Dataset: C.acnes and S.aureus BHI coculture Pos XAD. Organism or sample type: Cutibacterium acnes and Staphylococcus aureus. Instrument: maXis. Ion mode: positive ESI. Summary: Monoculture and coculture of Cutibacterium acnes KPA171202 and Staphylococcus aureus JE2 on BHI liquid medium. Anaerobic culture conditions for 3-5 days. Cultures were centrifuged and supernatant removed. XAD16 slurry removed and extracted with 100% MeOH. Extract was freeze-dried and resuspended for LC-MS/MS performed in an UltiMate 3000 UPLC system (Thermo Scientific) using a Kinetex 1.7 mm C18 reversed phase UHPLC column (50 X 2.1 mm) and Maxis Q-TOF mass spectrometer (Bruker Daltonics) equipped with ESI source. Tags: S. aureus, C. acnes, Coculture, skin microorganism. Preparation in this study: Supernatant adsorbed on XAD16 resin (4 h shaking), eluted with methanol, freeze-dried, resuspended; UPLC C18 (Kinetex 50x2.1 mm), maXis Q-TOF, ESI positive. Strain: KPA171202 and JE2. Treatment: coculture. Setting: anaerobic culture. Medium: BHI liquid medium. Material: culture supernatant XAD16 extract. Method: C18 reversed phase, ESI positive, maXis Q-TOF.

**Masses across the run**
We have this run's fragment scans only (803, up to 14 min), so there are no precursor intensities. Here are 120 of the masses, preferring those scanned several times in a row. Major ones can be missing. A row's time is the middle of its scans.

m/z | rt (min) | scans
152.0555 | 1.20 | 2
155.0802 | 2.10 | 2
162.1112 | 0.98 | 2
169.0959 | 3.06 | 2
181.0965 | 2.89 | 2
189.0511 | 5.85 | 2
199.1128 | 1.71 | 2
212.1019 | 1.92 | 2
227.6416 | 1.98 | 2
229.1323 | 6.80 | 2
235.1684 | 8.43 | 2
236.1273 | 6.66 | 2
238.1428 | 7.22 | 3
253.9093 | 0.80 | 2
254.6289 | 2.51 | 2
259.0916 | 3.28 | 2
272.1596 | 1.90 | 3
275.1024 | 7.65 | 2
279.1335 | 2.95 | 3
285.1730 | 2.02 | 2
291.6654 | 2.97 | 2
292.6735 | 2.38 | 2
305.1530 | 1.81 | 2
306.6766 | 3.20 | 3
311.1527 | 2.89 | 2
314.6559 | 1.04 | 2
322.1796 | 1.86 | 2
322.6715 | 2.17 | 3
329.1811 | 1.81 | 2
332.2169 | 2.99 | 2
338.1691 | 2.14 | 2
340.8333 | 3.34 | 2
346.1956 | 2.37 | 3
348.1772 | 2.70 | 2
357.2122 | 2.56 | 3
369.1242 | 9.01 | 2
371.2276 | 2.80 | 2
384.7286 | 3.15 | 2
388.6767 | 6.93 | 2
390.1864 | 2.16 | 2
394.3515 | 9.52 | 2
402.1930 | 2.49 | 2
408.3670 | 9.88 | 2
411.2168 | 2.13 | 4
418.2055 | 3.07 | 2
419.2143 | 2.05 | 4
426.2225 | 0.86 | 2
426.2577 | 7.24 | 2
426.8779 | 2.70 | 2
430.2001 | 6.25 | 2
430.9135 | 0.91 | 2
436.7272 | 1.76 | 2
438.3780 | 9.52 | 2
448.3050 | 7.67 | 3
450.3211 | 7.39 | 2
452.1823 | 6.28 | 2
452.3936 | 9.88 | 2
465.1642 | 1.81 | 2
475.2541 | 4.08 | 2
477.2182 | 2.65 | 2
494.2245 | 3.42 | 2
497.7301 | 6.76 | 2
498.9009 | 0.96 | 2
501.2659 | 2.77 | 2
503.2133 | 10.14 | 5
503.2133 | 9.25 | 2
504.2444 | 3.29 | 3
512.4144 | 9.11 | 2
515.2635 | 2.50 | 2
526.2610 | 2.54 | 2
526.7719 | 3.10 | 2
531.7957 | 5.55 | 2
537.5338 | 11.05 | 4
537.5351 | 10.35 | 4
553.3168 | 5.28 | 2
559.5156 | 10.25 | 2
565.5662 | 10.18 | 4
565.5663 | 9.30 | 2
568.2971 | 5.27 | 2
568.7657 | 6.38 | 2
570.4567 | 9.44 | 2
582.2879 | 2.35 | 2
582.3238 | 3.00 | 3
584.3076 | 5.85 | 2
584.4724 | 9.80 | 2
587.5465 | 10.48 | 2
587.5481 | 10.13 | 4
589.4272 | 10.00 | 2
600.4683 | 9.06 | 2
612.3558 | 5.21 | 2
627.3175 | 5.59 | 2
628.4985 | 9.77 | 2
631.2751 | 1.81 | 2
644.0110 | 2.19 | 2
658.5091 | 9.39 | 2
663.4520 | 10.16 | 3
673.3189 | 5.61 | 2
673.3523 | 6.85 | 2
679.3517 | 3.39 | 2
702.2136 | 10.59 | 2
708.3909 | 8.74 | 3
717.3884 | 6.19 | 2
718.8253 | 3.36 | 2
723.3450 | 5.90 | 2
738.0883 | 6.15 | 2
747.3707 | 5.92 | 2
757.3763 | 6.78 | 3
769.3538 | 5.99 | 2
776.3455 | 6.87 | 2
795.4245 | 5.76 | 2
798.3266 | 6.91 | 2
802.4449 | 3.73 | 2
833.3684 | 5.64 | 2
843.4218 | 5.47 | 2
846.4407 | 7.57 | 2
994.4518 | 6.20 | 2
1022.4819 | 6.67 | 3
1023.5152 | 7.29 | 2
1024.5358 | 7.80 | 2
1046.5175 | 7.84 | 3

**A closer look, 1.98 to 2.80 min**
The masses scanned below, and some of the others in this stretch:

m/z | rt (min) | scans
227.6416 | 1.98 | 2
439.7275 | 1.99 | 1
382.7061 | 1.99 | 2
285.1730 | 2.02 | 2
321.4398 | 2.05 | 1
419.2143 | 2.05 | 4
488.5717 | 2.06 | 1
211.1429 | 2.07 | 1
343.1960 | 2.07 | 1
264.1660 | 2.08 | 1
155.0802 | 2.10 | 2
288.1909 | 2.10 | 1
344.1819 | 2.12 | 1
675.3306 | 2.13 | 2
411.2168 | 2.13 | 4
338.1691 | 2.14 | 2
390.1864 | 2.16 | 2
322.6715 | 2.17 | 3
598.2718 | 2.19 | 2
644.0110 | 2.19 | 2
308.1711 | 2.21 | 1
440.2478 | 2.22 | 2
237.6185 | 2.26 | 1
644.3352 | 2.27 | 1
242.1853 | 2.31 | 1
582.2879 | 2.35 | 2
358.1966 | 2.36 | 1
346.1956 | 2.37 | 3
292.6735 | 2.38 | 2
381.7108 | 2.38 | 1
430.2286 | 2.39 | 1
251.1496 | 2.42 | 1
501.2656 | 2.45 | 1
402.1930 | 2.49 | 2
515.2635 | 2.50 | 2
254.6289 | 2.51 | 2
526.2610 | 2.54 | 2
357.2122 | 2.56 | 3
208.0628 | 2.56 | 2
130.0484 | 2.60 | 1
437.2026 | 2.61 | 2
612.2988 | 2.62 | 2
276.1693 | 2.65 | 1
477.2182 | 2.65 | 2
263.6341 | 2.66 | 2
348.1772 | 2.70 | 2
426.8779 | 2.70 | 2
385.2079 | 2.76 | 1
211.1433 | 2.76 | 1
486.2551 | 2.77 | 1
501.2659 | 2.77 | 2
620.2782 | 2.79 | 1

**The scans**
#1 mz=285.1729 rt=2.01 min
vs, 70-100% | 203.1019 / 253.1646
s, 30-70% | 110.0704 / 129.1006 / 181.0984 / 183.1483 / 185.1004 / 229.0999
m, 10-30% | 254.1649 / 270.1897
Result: Unknown.

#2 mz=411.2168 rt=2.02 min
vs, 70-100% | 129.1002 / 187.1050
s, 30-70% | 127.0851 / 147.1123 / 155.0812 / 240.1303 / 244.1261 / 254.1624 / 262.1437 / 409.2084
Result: Not annotated.

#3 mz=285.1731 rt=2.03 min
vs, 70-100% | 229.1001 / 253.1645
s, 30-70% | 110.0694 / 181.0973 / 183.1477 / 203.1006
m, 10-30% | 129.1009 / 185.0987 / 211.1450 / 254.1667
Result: Unknown.

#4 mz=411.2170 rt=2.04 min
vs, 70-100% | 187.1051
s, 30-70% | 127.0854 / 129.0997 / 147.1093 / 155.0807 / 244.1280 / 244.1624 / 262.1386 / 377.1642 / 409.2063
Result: No annotation.

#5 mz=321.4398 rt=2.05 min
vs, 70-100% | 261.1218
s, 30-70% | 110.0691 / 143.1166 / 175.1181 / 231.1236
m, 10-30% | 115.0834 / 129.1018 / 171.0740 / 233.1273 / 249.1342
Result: No confident match or formula.

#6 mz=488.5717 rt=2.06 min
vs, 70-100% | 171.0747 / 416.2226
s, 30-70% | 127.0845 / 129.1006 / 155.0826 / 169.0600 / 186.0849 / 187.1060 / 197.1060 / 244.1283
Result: By mass alone: 171.0747 C7H11N2O3+.

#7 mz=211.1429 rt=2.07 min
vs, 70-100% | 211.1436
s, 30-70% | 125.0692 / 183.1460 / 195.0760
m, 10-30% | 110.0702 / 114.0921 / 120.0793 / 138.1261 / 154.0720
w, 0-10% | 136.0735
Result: Ion formula C11H19N2O2+; adduct and structure open.

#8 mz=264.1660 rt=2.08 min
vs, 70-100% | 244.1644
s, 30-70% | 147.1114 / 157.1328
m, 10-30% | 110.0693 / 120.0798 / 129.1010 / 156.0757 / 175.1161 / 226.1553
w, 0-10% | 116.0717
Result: By mass alone: 157.1328 C8H17N2O+, 147.1114 C6H15N2O2+.

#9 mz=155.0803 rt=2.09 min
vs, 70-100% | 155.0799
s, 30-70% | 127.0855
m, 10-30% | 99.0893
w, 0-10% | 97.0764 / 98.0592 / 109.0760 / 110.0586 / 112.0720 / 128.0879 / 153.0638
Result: [M+H]+ of C7H10N2O2; probably Cyclo-prolylglycine, O=C1NCC(=O)N2CCCC12 or a near isomer.
Annotated peaks: 98.0592 = C5H8NO+ loss of C2H3NO | 109.0760 = C6H9N2+ loss of CH2O2 | 110.0586 = C6H8NO+ loss of CH3NO | 127.0855 = C6H11N2O+ loss of CO | 155.0799 = C7H11N2O2+ precursor

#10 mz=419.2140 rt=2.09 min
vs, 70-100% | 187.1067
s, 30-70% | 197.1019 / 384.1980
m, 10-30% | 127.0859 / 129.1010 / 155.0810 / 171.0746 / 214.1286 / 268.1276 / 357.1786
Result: By mass alone: 171.0746 C7H11N2O3+, 127.0859 C6H11N2O+.

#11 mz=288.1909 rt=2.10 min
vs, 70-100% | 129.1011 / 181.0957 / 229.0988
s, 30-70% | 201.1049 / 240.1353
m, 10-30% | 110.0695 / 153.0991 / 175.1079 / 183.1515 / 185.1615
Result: By mass alone: 110.0695 C5H8N3+. Often a marker: 110.0695 (histidine immonium); isomers are possible.

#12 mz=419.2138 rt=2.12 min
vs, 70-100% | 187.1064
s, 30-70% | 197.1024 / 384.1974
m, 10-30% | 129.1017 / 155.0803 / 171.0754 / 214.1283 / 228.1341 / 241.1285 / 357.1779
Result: By mass alone: 129.1017 C6H13N2O+.

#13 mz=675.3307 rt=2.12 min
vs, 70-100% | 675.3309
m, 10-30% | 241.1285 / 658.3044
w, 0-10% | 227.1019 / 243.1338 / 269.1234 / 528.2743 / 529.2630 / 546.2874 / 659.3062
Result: Precursor loses C5H7NO3 to 546.2874.

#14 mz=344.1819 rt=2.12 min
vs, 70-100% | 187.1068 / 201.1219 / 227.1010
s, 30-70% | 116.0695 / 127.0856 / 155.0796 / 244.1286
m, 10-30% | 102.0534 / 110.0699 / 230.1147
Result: Tentative composition C15H26N3O6+.
Annotated peaks: 102.0534 = C4H8NO2+ | 110.0699 = C5H8N3+ | 116.0695 = C5H10NO2+ | 127.0856 = C6H11N2O+ | 155.0796 = C7H11N2O2+ | 187.1068 = C8H15N2O3+ | 201.1219 = C9H17N2O3+ | 227.1010 = C10H15N2O4+ | 230.1147 = C14H16NO2+

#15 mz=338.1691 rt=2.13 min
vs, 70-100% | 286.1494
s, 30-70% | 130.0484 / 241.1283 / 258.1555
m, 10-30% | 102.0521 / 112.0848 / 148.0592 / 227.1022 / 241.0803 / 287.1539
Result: By mass alone: 130.0484 C5H8NO3+.

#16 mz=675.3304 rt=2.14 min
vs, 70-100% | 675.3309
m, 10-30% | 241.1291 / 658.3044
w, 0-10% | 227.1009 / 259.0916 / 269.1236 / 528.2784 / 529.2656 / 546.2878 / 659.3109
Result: Precursor loses C5H7NO3 to 546.2878.

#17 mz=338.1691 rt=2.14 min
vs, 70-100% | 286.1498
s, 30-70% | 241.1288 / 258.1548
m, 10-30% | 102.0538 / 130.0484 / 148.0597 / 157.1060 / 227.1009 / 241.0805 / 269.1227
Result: Tentative composition C16H24N3O5+. This spectrum alone may not be enough to confirm it.
Ranked candidates for C16H23N3O5 [M+H]+: Val-Gly-Tyr, CC(C)C(N)C(=O)NCC(=O)NC(Cc1ccc(O)cc1)C(=O)O 0.18 | something else 0.82
Annotated peaks: 102.0538 = C4H8NO2+ | 130.0484 = C5H8NO3+ | 148.0597 = C5H10NO4+ | 227.1009 = C10H15N2O4+ | 241.0805 = C10H13N2O5+ loss of C6H11N | 241.1288 = C12H19NO4+• | 269.1227 = C13H19NO5+• | 286.1498 = C13H22N2O5+•

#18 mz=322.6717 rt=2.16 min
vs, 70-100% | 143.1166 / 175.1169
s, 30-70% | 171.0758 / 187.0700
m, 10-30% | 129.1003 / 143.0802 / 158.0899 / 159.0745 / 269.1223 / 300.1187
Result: No annotation.

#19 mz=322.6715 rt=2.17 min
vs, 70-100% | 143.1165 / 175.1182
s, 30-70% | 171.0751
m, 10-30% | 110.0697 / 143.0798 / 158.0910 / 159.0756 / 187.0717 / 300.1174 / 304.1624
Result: By mass alone: 110.0697 C5H8N3+.

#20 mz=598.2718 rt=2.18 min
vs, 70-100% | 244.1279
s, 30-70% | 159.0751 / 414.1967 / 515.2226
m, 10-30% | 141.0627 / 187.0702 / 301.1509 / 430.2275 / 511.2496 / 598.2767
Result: By mass alone: 159.0751 C6H11N2O3+.

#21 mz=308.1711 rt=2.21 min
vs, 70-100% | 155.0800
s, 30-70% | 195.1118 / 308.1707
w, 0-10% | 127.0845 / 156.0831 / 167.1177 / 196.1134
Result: No annotation.

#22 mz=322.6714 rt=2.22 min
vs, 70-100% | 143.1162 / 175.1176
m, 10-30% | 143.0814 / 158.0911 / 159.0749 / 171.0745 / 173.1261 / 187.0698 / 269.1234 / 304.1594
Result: No annotation.

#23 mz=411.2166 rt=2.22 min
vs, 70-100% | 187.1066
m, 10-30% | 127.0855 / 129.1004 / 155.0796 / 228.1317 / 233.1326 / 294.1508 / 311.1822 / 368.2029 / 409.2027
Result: Not annotated.

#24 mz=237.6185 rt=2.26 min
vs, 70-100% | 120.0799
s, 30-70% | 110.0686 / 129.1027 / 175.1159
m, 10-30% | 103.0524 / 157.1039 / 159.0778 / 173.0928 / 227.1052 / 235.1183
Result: No annotation.

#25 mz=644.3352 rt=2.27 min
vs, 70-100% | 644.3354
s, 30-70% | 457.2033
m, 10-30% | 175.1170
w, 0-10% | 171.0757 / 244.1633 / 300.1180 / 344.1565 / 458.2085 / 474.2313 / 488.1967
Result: C26H46N9O10+; most likely C26H45N9O10 as [M+H]+. No structure assigned.
Annotated peaks: 171.0757 = C7H11N2O3+ | 175.1170 = C6H15N4O2+ | 244.1633 = C11H22N3O3+ | 644.3354 = C26H46N9O10+ precursor

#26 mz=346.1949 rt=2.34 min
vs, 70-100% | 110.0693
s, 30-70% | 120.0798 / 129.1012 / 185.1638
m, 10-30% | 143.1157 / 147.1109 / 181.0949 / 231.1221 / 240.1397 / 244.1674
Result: Precursor loses C8H13NO5 to 143.1157. By mass alone: 147.1109 C6H15N2O2+, 120.0798 C8H10N+. Often a marker: 120.0798 (phenylalanine immonium); isomers are possible.

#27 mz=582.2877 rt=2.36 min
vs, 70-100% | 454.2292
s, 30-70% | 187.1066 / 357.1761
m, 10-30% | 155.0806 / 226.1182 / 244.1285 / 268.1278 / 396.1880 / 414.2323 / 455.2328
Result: C25H40N7O9+; most likely C25H39N7O9 as [M+H]+. No structure assigned.
Ranked candidates for C25H39N7O9 [M+H]+: CC(N)C(=O)NCC(=O)N1CCCC1C(=O)N1CC(O)CC1C(=O)NCC(=O)N1CCCC1C(=O)NC(C)C(=O)O (in silico) 0.16 | something else 0.84
Annotated peaks: 155.0806 = C7H11N2O2+ | 187.1066 = C8H15N2O3+ | 396.1880 = C22H26N3O4+ | 414.2323 = C18H32N5O6+

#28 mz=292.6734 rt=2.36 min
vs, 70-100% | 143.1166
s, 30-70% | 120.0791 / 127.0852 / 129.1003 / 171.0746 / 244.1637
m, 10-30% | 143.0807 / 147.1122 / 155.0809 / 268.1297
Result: Unassigned.

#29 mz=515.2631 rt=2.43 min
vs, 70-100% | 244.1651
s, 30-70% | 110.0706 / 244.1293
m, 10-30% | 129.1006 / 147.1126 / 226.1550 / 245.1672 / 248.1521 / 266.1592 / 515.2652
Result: Not annotated.

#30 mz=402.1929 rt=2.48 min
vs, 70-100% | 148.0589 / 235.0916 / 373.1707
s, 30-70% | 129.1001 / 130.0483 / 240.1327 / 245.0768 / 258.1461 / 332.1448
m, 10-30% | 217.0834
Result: By mass alone: 130.0483 C5H8NO3+.

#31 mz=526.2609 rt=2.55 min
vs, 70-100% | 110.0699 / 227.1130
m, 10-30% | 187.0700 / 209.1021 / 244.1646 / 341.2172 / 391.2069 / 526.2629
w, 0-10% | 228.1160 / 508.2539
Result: [M+H]+ of C22H35N7O8; a weak lead is CC(C)CC(NC(=O)CNC(=O)C(N)CCC(=O)O)C(=O)NC(Cc1cnc[nH]1)C(=O)NC(C)C(=O)O or something close to it.
Ranked candidates for C22H35N7O8 [M+H]+: CC(C)CC(NC(=O)CNC(=O)C(N)CCC(=O)O)C(=O)NC(Cc1cnc[nH]1)C(=O)NC(C)C(=O)O 0.24 | CCC(C)C(NC(=O)CNC(=O)C(N)CCC(=O)O)C(=O)NC(Cc1cnc[nH]1)C(=O)NC(C)C(=O)O (in silico) 0.03 | something else 0.73
Annotated peaks: 110.0699 = C5H8N3+ | 209.1021 = C9H13N4O2+ | 227.1130 = C9H15N4O3+ | 526.2629 = C22H36N7O8+ precursor

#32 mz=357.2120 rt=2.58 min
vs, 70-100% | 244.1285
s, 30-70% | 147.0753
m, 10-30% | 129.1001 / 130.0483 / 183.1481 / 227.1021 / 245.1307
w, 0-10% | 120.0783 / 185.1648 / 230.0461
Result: [M+H]+ of C16H28N4O5; a weak lead is Ile-Pro-Gln, CCC(C)C(N)C(=O)N1CCCC1C(=O)NC(CCC(N)=O)C(=O)O or something close to it.
Ranked candidates for C16H28N4O5 [M+H]+: Ile-Pro-Gln, CCC(C)C(N)C(=O)N1CCCC1C(=O)NC(CCC(N)=O)C(=O)O 0.38 | Leu-Pro-Gln, CC(C)CC(N)C(=O)N1CCCC1C(=O)NC(CCC(N)=O)C(=O)O 0.20 | something else 0.42
Annotated peaks: 129.1001 = C6H13N2O+ | 130.0483 = C5H8NO3+ | 147.0753 = C5H11N2O3+ | 183.1481 = C10H19N2O+ | 227.1021 = C10H15N2O4+

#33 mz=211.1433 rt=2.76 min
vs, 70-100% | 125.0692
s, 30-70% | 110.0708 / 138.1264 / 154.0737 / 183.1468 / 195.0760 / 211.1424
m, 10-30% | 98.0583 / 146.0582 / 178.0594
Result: C11H19N2O2+; most likely C11H18N2O2 as [M+H]+. No structure assigned.
Ranked candidates for C11H18N2O2 [M+H]+: Cyclo(proline-leucine), CC(C)CC1NC(=O)C2CCCN2C1=O 0.28 | something else 0.72
Annotated peaks: 98.0583 = C5H8NO+ | 125.0692 = C6H9N2O+ loss of C5H10O | 138.1264 = C9H16N+ loss of C2H3NO2 | 183.1468 = C10H19N2O+ loss of CO | 211.1424 = C11H19N2O2+ precursor

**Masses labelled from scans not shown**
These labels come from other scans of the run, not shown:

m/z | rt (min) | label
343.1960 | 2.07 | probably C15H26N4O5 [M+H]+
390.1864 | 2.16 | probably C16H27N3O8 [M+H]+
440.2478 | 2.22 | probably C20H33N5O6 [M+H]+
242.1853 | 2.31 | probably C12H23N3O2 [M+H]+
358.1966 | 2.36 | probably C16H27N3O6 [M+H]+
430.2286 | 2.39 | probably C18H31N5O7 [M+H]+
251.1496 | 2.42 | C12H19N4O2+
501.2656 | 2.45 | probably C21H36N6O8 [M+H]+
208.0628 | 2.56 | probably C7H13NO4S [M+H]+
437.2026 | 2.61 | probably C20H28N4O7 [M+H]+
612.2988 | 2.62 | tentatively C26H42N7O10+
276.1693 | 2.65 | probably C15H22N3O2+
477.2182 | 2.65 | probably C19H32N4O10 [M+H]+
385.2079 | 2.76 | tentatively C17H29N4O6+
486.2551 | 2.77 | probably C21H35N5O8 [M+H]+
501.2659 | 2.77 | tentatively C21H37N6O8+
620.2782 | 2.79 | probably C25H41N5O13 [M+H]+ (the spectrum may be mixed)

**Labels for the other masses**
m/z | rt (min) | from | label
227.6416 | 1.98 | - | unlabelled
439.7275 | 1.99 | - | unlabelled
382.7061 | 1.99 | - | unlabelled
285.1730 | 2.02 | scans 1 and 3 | unlabelled
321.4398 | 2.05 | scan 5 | unlabelled
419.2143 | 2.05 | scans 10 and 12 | unlabelled
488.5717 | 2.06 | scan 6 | unlabelled
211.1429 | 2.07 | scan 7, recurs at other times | probably C11H19N2O2+ (perhaps background, or a peak's tail)
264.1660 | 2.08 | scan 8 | unlabelled
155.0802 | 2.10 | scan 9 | likely Cyclo-prolylglycine or an isomer, C7H10N2O2 [M+H]+
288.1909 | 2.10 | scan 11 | unlabelled
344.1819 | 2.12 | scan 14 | tentatively C15H26N3O6+
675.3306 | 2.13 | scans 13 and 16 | unlabelled
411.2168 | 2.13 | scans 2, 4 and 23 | unlabelled
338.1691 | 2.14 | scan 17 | tentatively C16H24N3O5+
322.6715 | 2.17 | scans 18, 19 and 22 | unlabelled
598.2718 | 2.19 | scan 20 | unlabelled
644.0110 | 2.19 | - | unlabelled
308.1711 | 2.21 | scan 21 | unlabelled
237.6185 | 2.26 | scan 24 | unlabelled
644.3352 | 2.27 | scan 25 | probably C26H45N9O10 [M+H]+
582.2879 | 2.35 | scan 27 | probably C25H39N7O9 [M+H]+
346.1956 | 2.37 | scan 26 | unlabelled
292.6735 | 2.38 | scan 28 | unlabelled
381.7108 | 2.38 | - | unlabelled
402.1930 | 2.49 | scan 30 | unlabelled
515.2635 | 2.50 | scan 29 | unlabelled
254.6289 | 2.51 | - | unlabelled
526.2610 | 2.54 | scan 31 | tentatively CC(C)CC(NC(=O)CNC(=O)C(N)CCC(=O)O)C(=O)NC(Cc1cnc[nH]1)C(=O)NC(C)C(=O)O or an isomer, C22H35N7O8 [M+H]+
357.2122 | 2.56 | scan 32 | tentatively Ile-Pro-Gln or an isomer, C16H28N4O5 [M+H]+
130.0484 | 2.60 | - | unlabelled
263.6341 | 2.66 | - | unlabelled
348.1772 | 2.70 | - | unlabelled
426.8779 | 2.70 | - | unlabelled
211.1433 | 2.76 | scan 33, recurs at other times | probably C11H18N2O2 [M+H]+ (perhaps background, or a peak's tail)